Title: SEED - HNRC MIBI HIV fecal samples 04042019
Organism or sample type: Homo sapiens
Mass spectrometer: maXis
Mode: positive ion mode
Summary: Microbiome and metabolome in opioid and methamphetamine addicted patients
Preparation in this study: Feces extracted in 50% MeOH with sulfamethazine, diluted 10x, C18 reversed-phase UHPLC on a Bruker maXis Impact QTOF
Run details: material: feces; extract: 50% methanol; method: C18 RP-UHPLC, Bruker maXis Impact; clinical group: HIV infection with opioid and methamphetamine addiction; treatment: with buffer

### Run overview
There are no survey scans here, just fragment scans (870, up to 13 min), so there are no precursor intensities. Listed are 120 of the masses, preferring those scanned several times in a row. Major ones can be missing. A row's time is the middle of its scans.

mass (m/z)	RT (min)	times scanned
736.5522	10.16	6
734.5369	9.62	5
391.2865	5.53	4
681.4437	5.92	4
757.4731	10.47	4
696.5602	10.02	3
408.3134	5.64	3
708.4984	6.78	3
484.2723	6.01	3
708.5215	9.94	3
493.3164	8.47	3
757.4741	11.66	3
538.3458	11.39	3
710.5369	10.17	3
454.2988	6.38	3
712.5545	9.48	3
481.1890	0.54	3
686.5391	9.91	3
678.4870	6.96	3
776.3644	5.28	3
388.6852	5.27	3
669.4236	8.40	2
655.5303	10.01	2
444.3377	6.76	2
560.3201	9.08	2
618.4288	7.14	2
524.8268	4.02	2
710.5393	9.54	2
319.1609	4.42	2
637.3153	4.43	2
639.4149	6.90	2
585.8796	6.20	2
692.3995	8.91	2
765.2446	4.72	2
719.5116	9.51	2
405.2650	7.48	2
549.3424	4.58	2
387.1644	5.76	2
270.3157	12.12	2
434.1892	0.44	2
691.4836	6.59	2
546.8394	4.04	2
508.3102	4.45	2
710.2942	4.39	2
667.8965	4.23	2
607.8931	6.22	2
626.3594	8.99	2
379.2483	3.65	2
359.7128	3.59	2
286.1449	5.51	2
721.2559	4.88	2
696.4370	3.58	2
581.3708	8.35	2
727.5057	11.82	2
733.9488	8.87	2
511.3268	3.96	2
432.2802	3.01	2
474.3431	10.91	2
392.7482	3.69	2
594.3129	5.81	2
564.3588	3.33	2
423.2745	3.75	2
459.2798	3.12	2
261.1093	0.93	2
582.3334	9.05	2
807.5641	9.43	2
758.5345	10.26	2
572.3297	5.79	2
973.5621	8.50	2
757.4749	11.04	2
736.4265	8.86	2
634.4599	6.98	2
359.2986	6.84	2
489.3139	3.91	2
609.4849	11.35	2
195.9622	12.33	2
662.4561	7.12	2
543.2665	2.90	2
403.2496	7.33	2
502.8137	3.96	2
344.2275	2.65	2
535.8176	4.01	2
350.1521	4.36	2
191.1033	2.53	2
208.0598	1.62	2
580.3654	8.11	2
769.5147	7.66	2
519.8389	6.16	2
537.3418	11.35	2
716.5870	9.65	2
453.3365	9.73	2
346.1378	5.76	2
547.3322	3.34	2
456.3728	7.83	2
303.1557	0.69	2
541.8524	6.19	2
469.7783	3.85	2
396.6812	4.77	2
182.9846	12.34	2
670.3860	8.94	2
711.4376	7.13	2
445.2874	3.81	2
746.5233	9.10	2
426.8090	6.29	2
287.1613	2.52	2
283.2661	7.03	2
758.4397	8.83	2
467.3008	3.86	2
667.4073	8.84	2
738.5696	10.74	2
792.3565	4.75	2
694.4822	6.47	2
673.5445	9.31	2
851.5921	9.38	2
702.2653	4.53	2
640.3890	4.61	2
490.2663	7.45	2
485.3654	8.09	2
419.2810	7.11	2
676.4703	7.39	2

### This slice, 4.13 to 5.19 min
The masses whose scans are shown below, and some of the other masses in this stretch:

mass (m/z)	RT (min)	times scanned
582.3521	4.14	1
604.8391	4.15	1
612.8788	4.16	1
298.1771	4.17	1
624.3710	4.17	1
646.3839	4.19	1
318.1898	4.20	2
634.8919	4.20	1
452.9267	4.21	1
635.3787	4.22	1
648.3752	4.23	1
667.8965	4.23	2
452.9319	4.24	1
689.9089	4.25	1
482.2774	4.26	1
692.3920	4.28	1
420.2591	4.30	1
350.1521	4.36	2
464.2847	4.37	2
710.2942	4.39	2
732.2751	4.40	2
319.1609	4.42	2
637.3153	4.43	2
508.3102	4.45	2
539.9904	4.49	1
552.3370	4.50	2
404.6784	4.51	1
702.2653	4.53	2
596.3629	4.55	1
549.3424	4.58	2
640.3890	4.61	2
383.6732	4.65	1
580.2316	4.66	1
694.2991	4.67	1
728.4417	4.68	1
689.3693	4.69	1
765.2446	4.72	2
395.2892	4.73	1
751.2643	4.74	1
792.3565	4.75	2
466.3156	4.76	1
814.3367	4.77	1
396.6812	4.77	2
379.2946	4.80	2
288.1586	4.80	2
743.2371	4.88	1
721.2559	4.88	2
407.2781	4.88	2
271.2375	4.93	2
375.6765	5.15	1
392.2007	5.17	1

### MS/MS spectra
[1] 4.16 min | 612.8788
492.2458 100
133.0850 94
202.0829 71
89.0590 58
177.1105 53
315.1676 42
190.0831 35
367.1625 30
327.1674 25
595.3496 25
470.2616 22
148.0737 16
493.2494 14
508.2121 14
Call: By mass alone: 89.0590 C4H9O2+.

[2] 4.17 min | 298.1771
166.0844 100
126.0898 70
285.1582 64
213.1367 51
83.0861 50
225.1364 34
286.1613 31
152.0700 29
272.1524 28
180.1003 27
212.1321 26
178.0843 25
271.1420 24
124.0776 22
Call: By mass alone: 83.0861 C6H11+.

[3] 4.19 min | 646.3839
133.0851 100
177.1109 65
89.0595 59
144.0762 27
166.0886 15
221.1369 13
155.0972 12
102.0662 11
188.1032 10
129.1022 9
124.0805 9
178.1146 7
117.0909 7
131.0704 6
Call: Tentative composition C32H56NO12+. This spectrum alone may not be enough to confirm it. (p = 0.68).
Assigned peaks: m/z 221.1369 C10H21O5+; m/z 177.1109 C8H17O4+; m/z 131.0704 C6H11O3+; m/z 117.0909 C6H13O2+; m/z 89.0595 C4H9O2+

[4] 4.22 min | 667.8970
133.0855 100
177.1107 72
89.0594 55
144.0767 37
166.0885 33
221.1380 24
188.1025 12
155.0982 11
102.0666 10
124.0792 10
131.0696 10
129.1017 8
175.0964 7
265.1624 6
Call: By mass alone: 89.0594 C4H9O2+.

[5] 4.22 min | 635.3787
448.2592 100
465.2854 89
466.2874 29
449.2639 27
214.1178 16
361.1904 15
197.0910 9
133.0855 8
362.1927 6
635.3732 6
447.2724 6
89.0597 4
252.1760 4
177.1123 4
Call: [M+H]+ of C35H50N6O3S, probably CC(C)c1nc(CN(C)C(=O)NC(CCN2CCOCC2)C(=O)NC(CCC(N)Cc2ccccc2)Cc2ccccc2)cs1. (p = 0.76). Likely class: Carboxylic acids and derivatives.
Candidates for C35H50N6O3S [M+H]+, with the chance of each: 0.76 CC(C)c1nc(CN(C)C(=O)NC(CCN2CCOCC2)C(=O)NC(CCC(N)Cc2ccccc2)Cc2ccccc2)cs1; 0.24 something else
Assigned peaks: m/z 635.3732 C35H51N6O3S+ precursor; m/z 361.1904 C23H25N2O2+; m/z 214.1178 C9H16N3O3+; m/z 197.0910 C9H13N2O3+

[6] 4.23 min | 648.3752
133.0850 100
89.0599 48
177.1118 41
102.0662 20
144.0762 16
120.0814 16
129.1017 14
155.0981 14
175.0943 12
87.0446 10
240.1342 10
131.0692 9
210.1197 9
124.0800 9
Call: By mass alone: 120.0814 C8H10N+, 89.0599 C4H9O2+, 87.0446 C4H7O2+.

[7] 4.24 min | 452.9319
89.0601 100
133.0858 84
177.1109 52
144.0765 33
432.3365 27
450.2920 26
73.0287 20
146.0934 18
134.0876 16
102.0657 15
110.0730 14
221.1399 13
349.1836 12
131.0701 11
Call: By mass alone: 89.0601 C4H9O2+, 73.0287 C3H5O2+.

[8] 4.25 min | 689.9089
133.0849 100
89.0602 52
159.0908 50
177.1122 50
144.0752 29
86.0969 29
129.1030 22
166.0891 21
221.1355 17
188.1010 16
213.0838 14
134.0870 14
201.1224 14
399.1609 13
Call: By mass alone: 144.0752 C5H10N3O2+, 89.0602 C4H9O2+, 86.0969 C5H12N+.

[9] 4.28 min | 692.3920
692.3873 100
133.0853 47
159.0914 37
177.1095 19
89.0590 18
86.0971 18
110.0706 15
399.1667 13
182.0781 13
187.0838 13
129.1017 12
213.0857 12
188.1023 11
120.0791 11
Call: By mass alone: 89.0590 C4H9O2+, 86.0971 C5H12N+.

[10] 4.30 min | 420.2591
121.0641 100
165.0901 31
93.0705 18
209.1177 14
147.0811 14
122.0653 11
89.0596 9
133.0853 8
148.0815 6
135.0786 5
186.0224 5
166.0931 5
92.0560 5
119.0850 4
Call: [M+NH4]+ of C20H34O8, probably OCCOCCOCCOCCOCCOCCOCCOc1ccccc1. (p = 0.75). Likely class: Phenol ethers.
Candidates for C20H34O8 [M+NH4]+, with the chance of each: 0.75 OCCOCCOCCOCCOCCOCCOCCOc1ccccc1; 0.25 something else
Assigned peaks: m/z 209.1177 C12H17O3+ (*CCOCCOCCOc1ccccc1); m/z 165.0901 C10H13O2+ (*CCOCCOc1ccccc1); m/z 147.0811 C10H11O+; m/z 121.0641 C8H9O+ (*CCOc1ccccc1); m/z 119.0850 C9H11+; m/z 93.0705 C7H9+; m/z 89.0596 C4H9O2+ (*CCOCCO)

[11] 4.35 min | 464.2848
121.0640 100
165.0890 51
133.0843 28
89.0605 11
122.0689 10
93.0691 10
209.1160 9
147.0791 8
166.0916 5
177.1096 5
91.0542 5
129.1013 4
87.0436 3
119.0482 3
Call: Tentatively OCCOCCOCCOCCOCCOCCOCCOCCOc1ccccc1 (C22H38O9, [M+NH4]+). (p = 0.66). Likely class: Phenol ethers.
Candidates for C22H38O9 [M+NH4]+, with the chance of each: 0.66 OCCOCCOCCOCCOCCOCCOCCOCCOc1ccccc1; 0.34 something else
Assigned peaks: m/z 209.1160 C12H17O3+; m/z 147.0791 C10H11O+; m/z 121.0640 C8H9O+; m/z 93.0691 C7H9+; m/z 91.0542 C7H7+; m/z 89.0605 C4H9O2+

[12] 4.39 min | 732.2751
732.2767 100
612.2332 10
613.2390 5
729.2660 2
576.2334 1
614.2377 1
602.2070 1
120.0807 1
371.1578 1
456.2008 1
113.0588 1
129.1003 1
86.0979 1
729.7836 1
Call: By mass alone: 120.0807 C8H10N+.

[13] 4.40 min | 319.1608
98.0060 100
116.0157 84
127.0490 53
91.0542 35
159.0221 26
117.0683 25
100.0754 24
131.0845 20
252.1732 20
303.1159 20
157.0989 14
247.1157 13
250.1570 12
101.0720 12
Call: By mass alone: 101.0720 C4H9N2O+, 91.0542 C7H7+.

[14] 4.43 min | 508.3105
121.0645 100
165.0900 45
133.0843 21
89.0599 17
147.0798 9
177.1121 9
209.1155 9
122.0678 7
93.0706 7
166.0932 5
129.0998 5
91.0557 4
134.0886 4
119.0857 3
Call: [M+NH4]+ of C24H42O10, probably OCCOCCOCCOCCOCCOCCOCCOCCOCCOc1ccccc1. (p = 0.75). Likely class: Phenol ethers.
Candidates for C24H42O10 [M+NH4]+, with the chance of each: 0.75 OCCOCCOCCOCCOCCOCCOCCOCCOCCOc1ccccc1; 0.25 something else
Assigned peaks: m/z 209.1155 C12H17O3+ (*CCOCCOCCOc1ccccc1); m/z 177.1121 C8H17O4+ (*CCOCCOCCOCCO); m/z 165.0900 C10H13O2+ (*CCOCCOc1ccccc1); m/z 147.0798 C10H11O+; m/z 121.0645 C8H9O+ (*CCOc1ccccc1); m/z 93.0706 C7H9+; m/z 91.0557 C7H7+; m/z 89.0599 C4H9O2+ (*CCOCCO)

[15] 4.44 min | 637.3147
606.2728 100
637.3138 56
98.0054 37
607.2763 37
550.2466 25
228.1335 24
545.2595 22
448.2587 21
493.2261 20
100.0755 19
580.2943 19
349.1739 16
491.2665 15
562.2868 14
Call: [M+H]+ of C33H44N6O5S, probably CNC(=O)NC(CCN1CCOCC1)C(=O)NC(CCC(Cc1ccccc1)NC(=O)OCc1cncs1)Cc1ccccc1. (p = 0.79). Likely class: Carboxylic acids and derivatives.
Candidates for C33H44N6O5S [M+H]+, with the chance of each: 0.79 CNC(=O)NC(CCN1CCOCC1)C(=O)NC(CCC(Cc1ccccc1)NC(=O)OCc1cncs1)Cc1ccccc1; 0.21 something else
Assigned peaks: m/z 637.3138 C33H45N6O5S+ precursor; m/z 606.2728 C32H40N5O5S+ (loss of CH5N); m/z 580.2943 C31H42N5O4S+ (loss of C2H3NO); m/z 562.2868 C31H40N5O3S+ (loss of C2H5NO2); m/z 550.2466 C29H36N5O4S+ (loss of C4H9NO); m/z 545.2595 C31H37N4O3S+ (loss of C2H8N2O2); m/z 228.1335 C10H18N3O3+ (*C(=O)C(CCN1CCOCC1)NC(=O)NC); m/z 100.0755 C5H10NO+ methylene-morpholinium; m/z 98.0054 C4H4NS+ (*Cc1cncs1)

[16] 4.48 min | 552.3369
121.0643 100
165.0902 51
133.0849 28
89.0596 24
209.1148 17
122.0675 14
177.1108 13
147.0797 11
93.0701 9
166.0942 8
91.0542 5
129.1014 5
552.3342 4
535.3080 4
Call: [M+NH4]+ of C26H46O11, probably OCCOCCOCCOCCOCCOCCOCCOCCOCCOCCOc1ccccc1. (p = 0.73). Likely class: Phenol ethers.
Candidates for C26H46O11 [M+NH4]+, with the chance of each: 0.73 OCCOCCOCCOCCOCCOCCOCCOCCOCCOCCOc1ccccc1; 0.27 something else
Assigned peaks: m/z 552.3342 C26H50NO11+ precursor; m/z 177.1108 C8H17O4+ (*CCOCCOCCOCCO); m/z 165.0902 C10H13O2+ (*CCOCCOc1ccccc1); m/z 147.0797 C10H11O+; m/z 121.0643 C8H9O+ (*CCOc1ccccc1); m/z 93.0701 C7H9+; m/z 91.0542 C7H7+; m/z 89.0596 C4H9O2+ (*CCOCCO)

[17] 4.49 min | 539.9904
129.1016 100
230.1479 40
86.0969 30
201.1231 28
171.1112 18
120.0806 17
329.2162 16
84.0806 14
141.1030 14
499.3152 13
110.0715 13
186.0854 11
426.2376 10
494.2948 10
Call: By mass alone: 86.0969 C5H12N+, 84.0806 C5H10N+.

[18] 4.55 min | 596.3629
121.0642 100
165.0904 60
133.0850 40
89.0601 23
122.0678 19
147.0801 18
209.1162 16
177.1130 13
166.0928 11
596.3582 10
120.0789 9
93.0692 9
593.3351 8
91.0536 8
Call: [M+NH4]+ of C28H50O12, probably OCCOCCOCCOCCOCCOCCOCCOCCOCCOCCOCCOc1ccccc1. (p = 0.70). Likely class: Phenol ethers.
Candidates for C28H50O12 [M+NH4]+, with the chance of each: 0.70 OCCOCCOCCOCCOCCOCCOCCOCCOCCOCCOCCOc1ccccc1; 0.30 something else
Assigned peaks: m/z 596.3582 C28H54NO12+ precursor; m/z 209.1162 C12H17O3+ (*CCOCCOCCOc1ccccc1); m/z 177.1130 C8H17O4+ (*CCOCCOCCOCCO); m/z 165.0904 C10H13O2+ (*CCOCCOc1ccccc1); m/z 147.0801 C10H11O+; m/z 121.0642 C8H9O+ (*CCOc1ccccc1); m/z 93.0692 C7H9+; m/z 91.0536 C7H7+; m/z 89.0601 C4H9O2+ (*CCOCCO)

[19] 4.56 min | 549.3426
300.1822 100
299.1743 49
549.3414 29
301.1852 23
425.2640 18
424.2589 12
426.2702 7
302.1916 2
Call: C32H45N4O4+; most likely C32H44N4O4 as [M+H]+. No structure assigned. (p = 0.89). Likely class: Tetrapyrroles and derivatives. A better scan would help confirm this.
Assigned peaks: m/z 549.3414 C32H45N4O4+ precursor; m/z 424.2589 C25H34N3O3+; m/z 299.1743 C18H23N2O2+

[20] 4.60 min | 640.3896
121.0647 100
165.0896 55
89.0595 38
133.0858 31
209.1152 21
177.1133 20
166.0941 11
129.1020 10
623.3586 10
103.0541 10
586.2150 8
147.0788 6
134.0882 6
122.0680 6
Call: [M+NH4]+ of C30H54O13, probably OCCOCCOCCOCCOCCOCCOCCOCCOCCOCCOCCOCCOc1ccccc1. (p = 0.72). Likely class: Phenol ethers.
Candidates for C30H54O13 [M+NH4]+, with the chance of each: 0.72 OCCOCCOCCOCCOCCOCCOCCOCCOCCOCCOCCOCCOc1ccccc1; 0.28 something else
Assigned peaks: m/z 623.3586 C30H55O13+ (loss of NH3); m/z 209.1152 C12H17O3+ (*CCOCCOCCOc1ccccc1); m/z 177.1133 C8H17O4+ (*CCOCCOCCOCCO); m/z 165.0896 C10H13O2+ (*CCOCCOc1ccccc1); m/z 147.0788 C10H11O+; m/z 121.0647 C8H9O+ (*CCOc1ccccc1); m/z 103.0541 C8H7+; m/z 89.0595 C4H9O2+ (*CCOCCO)

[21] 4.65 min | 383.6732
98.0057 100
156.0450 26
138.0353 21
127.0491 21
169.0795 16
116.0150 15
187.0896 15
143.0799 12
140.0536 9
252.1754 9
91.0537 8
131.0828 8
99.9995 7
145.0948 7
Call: Unassigned.

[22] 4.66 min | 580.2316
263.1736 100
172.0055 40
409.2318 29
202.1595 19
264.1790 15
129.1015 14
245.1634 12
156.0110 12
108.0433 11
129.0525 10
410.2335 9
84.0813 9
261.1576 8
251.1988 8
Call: By mass alone: 84.0813 C5H10N+.

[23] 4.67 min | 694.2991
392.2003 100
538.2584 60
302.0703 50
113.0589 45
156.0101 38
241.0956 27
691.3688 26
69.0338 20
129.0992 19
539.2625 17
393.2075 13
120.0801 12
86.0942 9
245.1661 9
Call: Unknown.

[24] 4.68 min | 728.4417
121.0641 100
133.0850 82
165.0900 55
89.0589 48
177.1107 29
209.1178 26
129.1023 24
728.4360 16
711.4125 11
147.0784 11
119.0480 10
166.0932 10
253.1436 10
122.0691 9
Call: Tentatively OCCOCCOCCOCCOCCOCCOCCOCCOCCOCCOCCOCCOCCOCCOc1ccccc1 (C34H62O15, [M+NH4]+). (p = 0.67). Likely class: Phenol ethers.
Candidates for C34H62O15 [M+NH4]+, with the chance of each: 0.67 OCCOCCOCCOCCOCCOCCOCCOCCOCCOCCOCCOCCOCCOCCOc1ccccc1; 0.33 something else
Assigned peaks: m/z 728.4360 C34H66NO15+ precursor; m/z 711.4125 C34H63O15+ (loss of NH3); m/z 253.1436 C14H21O4+; m/z 209.1178 C12H17O3+; m/z 177.1107 C8H17O4+; m/z 165.0900 C10H13O2+; m/z 121.0641 C8H9O+; m/z 119.0480 C8H7O+; m/z 89.0589 C4H9O2+

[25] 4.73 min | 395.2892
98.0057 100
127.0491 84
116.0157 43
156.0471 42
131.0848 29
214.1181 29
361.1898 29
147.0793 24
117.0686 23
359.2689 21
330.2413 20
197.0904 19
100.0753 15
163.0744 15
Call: Neutral losses: 2 H2O to 359.2689.

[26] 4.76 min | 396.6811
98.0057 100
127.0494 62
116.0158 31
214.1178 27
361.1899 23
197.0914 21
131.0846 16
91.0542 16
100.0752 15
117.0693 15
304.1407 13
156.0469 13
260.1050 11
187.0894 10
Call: By mass alone: 91.0542 C7H7+.

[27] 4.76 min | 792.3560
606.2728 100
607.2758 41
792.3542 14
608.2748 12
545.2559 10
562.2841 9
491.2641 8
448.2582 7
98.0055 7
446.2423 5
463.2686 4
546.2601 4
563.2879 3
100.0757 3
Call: Tentatively CN(Cc1csc(C(C)(C)O)n1)C(=O)NC(CCN1CCOCC1)C(=O)NC(CCC(Cc1ccccc1)NC(=O)OCc1cncs1)Cc1ccccc1 (C40H53N7O6S2, [M+H]+). (p = 0.60). Likely class: Carboxylic acids and derivatives.
Candidates for C40H53N7O6S2 [M+H]+, with the chance of each: 0.60 CN(Cc1csc(C(C)(C)O)n1)C(=O)NC(CCN1CCOCC1)C(=O)NC(CCC(Cc1ccccc1)NC(=O)OCc1cncs1)Cc1ccccc1; 0.04 CC(CO)c1nc(CN(C)C(=O)NC(CCN2CCOCC2)C(=O)NC(CCC(Cc2ccccc2)NC(=O)OCc2cncs2)Cc2ccccc2)cs1 (in silico); 0.36 something else
Assigned peaks: m/z 792.3542 C40H54N7O6S2+ precursor; m/z 98.0055 C4H4NS+

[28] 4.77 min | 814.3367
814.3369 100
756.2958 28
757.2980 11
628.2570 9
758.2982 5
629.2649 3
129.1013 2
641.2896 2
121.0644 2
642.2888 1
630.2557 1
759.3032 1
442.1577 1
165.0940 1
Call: Comes out with scan 27, and the two masses fit one molecule, C40H53N7O6S2, as [M+H]+ there and [M+Na]+ here. Tentatively CN(Cc1csc(C(C)(C)O)n1)C(=O)NC(CCN1CCOCC1)C(=O)NC(CCC(Cc1ccccc1)NC(=O)OCc1cncs1)Cc1ccccc1 (C40H53N7O6S2, [M+Na]+). (p = 0.69).
Candidates for C40H53N7O6S2 [M+Na]+, with the chance of each: 0.69 CN(Cc1csc(C(C)(C)O)n1)C(=O)NC(CCN1CCOCC1)C(=O)NC(CCC(Cc1ccccc1)NC(=O)OCc1cncs1)Cc1ccccc1; 0.31 something else
Assigned peaks: m/z 814.3369 C40H53N7NaO6S2+ precursor; m/z 129.1013 C6H13N2O+; m/z 121.0644 C8H9O+

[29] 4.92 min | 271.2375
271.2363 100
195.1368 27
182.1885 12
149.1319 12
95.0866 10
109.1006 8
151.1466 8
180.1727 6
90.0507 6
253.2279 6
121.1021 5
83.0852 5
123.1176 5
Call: Tentative composition C15H31N2O2+. A better scan would help confirm this. (p = 0.72).
Assigned peaks: m/z 271.2363 C15H31N2O2+ precursor; m/z 253.2279 C15H29N2O+ (loss of H2O); m/z 182.1885 C12H24N+ (loss of C3H7NO2); m/z 180.1727 C12H22N+ (loss of C3H9NO2); m/z 151.1466 C11H19+; m/z 149.1319 C11H17+; m/z 123.1176 C9H15+; m/z 121.1021 C9H13+; m/z 109.1006 C8H13+; m/z 95.0866 C7H11+; m/z 83.0852 C6H11+

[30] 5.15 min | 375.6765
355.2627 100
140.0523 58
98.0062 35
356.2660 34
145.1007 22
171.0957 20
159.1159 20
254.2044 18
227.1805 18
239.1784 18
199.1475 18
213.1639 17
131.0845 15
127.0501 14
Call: No annotation.

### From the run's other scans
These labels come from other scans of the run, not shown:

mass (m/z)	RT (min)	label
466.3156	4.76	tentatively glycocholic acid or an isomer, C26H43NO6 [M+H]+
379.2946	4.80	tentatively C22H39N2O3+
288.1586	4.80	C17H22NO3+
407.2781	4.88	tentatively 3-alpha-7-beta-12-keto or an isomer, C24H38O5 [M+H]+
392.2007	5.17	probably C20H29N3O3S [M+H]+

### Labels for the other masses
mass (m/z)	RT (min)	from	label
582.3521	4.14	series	probably an ethoxylated polymer, one of a series with steps of C2H4O
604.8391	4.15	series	probably an ethoxylated polymer, one of a series with steps of C2H4O
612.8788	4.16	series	probably an ethoxylated polymer, one of a series with steps of C2H4O
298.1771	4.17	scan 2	no label
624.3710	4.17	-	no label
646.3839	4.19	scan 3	tentatively C32H56NO12+
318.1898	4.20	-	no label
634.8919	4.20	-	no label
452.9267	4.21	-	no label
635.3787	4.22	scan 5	likely CC(C)c1nc(CN(C)C(=O)NC(CCN2CCOCC2)C(=O)NC(CCC(N)Cc2ccccc2)Cc2ccccc2)cs1, C35H50N6O3S [M+H]+
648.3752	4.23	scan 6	no label
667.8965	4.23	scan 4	no label
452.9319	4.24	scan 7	no label
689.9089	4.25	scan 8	no label
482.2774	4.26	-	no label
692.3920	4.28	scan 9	no label
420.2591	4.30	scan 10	likely OCCOCCOCCOCCOCCOCCOCCOc1ccccc1, C20H34O8 [M+NH4]+, usually a lab contaminant
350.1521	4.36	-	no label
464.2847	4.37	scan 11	tentatively OCCOCCOCCOCCOCCOCCOCCOCCOc1ccccc1, C22H38O9 [M+NH4]+, usually a lab contaminant
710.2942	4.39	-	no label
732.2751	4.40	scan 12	no label
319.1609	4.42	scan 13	no label
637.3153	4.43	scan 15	likely CNC(=O)NC(CCN1CCOCC1)C(=O)NC(CCC(Cc1ccccc1)NC(=O)OCc1cncs1)Cc1ccccc1, C33H44N6O5S [M+H]+
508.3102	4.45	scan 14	likely OCCOCCOCCOCCOCCOCCOCCOCCOCCOc1ccccc1, C24H42O10 [M+NH4]+, usually a lab contaminant
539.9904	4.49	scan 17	no label
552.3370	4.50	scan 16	likely OCCOCCOCCOCCOCCOCCOCCOCCOCCOCCOc1ccccc1, C26H46O11 [M+NH4]+, usually a lab contaminant
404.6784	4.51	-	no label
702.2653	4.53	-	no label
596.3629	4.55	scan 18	likely OCCOCCOCCOCCOCCOCCOCCOCCOCCOCCOCCOc1ccccc1, C28H50O12 [M+NH4]+, usually a lab contaminant
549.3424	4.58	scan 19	probably C32H44N4O4 [M+H]+
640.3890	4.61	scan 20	likely OCCOCCOCCOCCOCCOCCOCCOCCOCCOCCOCCOCCOc1ccccc1, C30H54O13 [M+NH4]+, usually a lab contaminant
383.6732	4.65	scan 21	no label
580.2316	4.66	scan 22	no label
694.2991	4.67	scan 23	no label
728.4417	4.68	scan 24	tentatively OCCOCCOCCOCCOCCOCCOCCOCCOCCOCCOCCOCCOCCOCCOc1ccccc1, C34H62O15 [M+NH4]+, usually a lab contaminant
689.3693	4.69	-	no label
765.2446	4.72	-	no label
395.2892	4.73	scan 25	no label
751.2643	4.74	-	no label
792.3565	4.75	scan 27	tentatively CN(Cc1csc(C(C)(C)O)n1)C(=O)NC(CCN1CCOCC1)C(=O)NC(CCC(Cc1ccccc1)NC(=O)OCc1cncs1)Cc1ccccc1, C40H53N7O6S2 [M+H]+
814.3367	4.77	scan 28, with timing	probably [M+Na]+ of the molecule that gives 792.3565 (C40H53N7O6S2)
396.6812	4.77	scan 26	no label
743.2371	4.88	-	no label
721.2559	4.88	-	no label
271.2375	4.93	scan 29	tentatively C15H31N2O2+
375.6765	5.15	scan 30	no label

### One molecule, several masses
- At 4.75 min, 2 masses probably come from one molecule, tentatively CN(Cc1csc(C(C)(C)O)n1)C(=O)NC(CCN1CCOCC1)C(=O)NC(CCC(Cc1ccccc1)NC(=O)OCc1cncs1)Cc1ccccc1 (C40H53N7O6S2): 792.3565 [M+H]+ and 814.3367 [M+Na]+.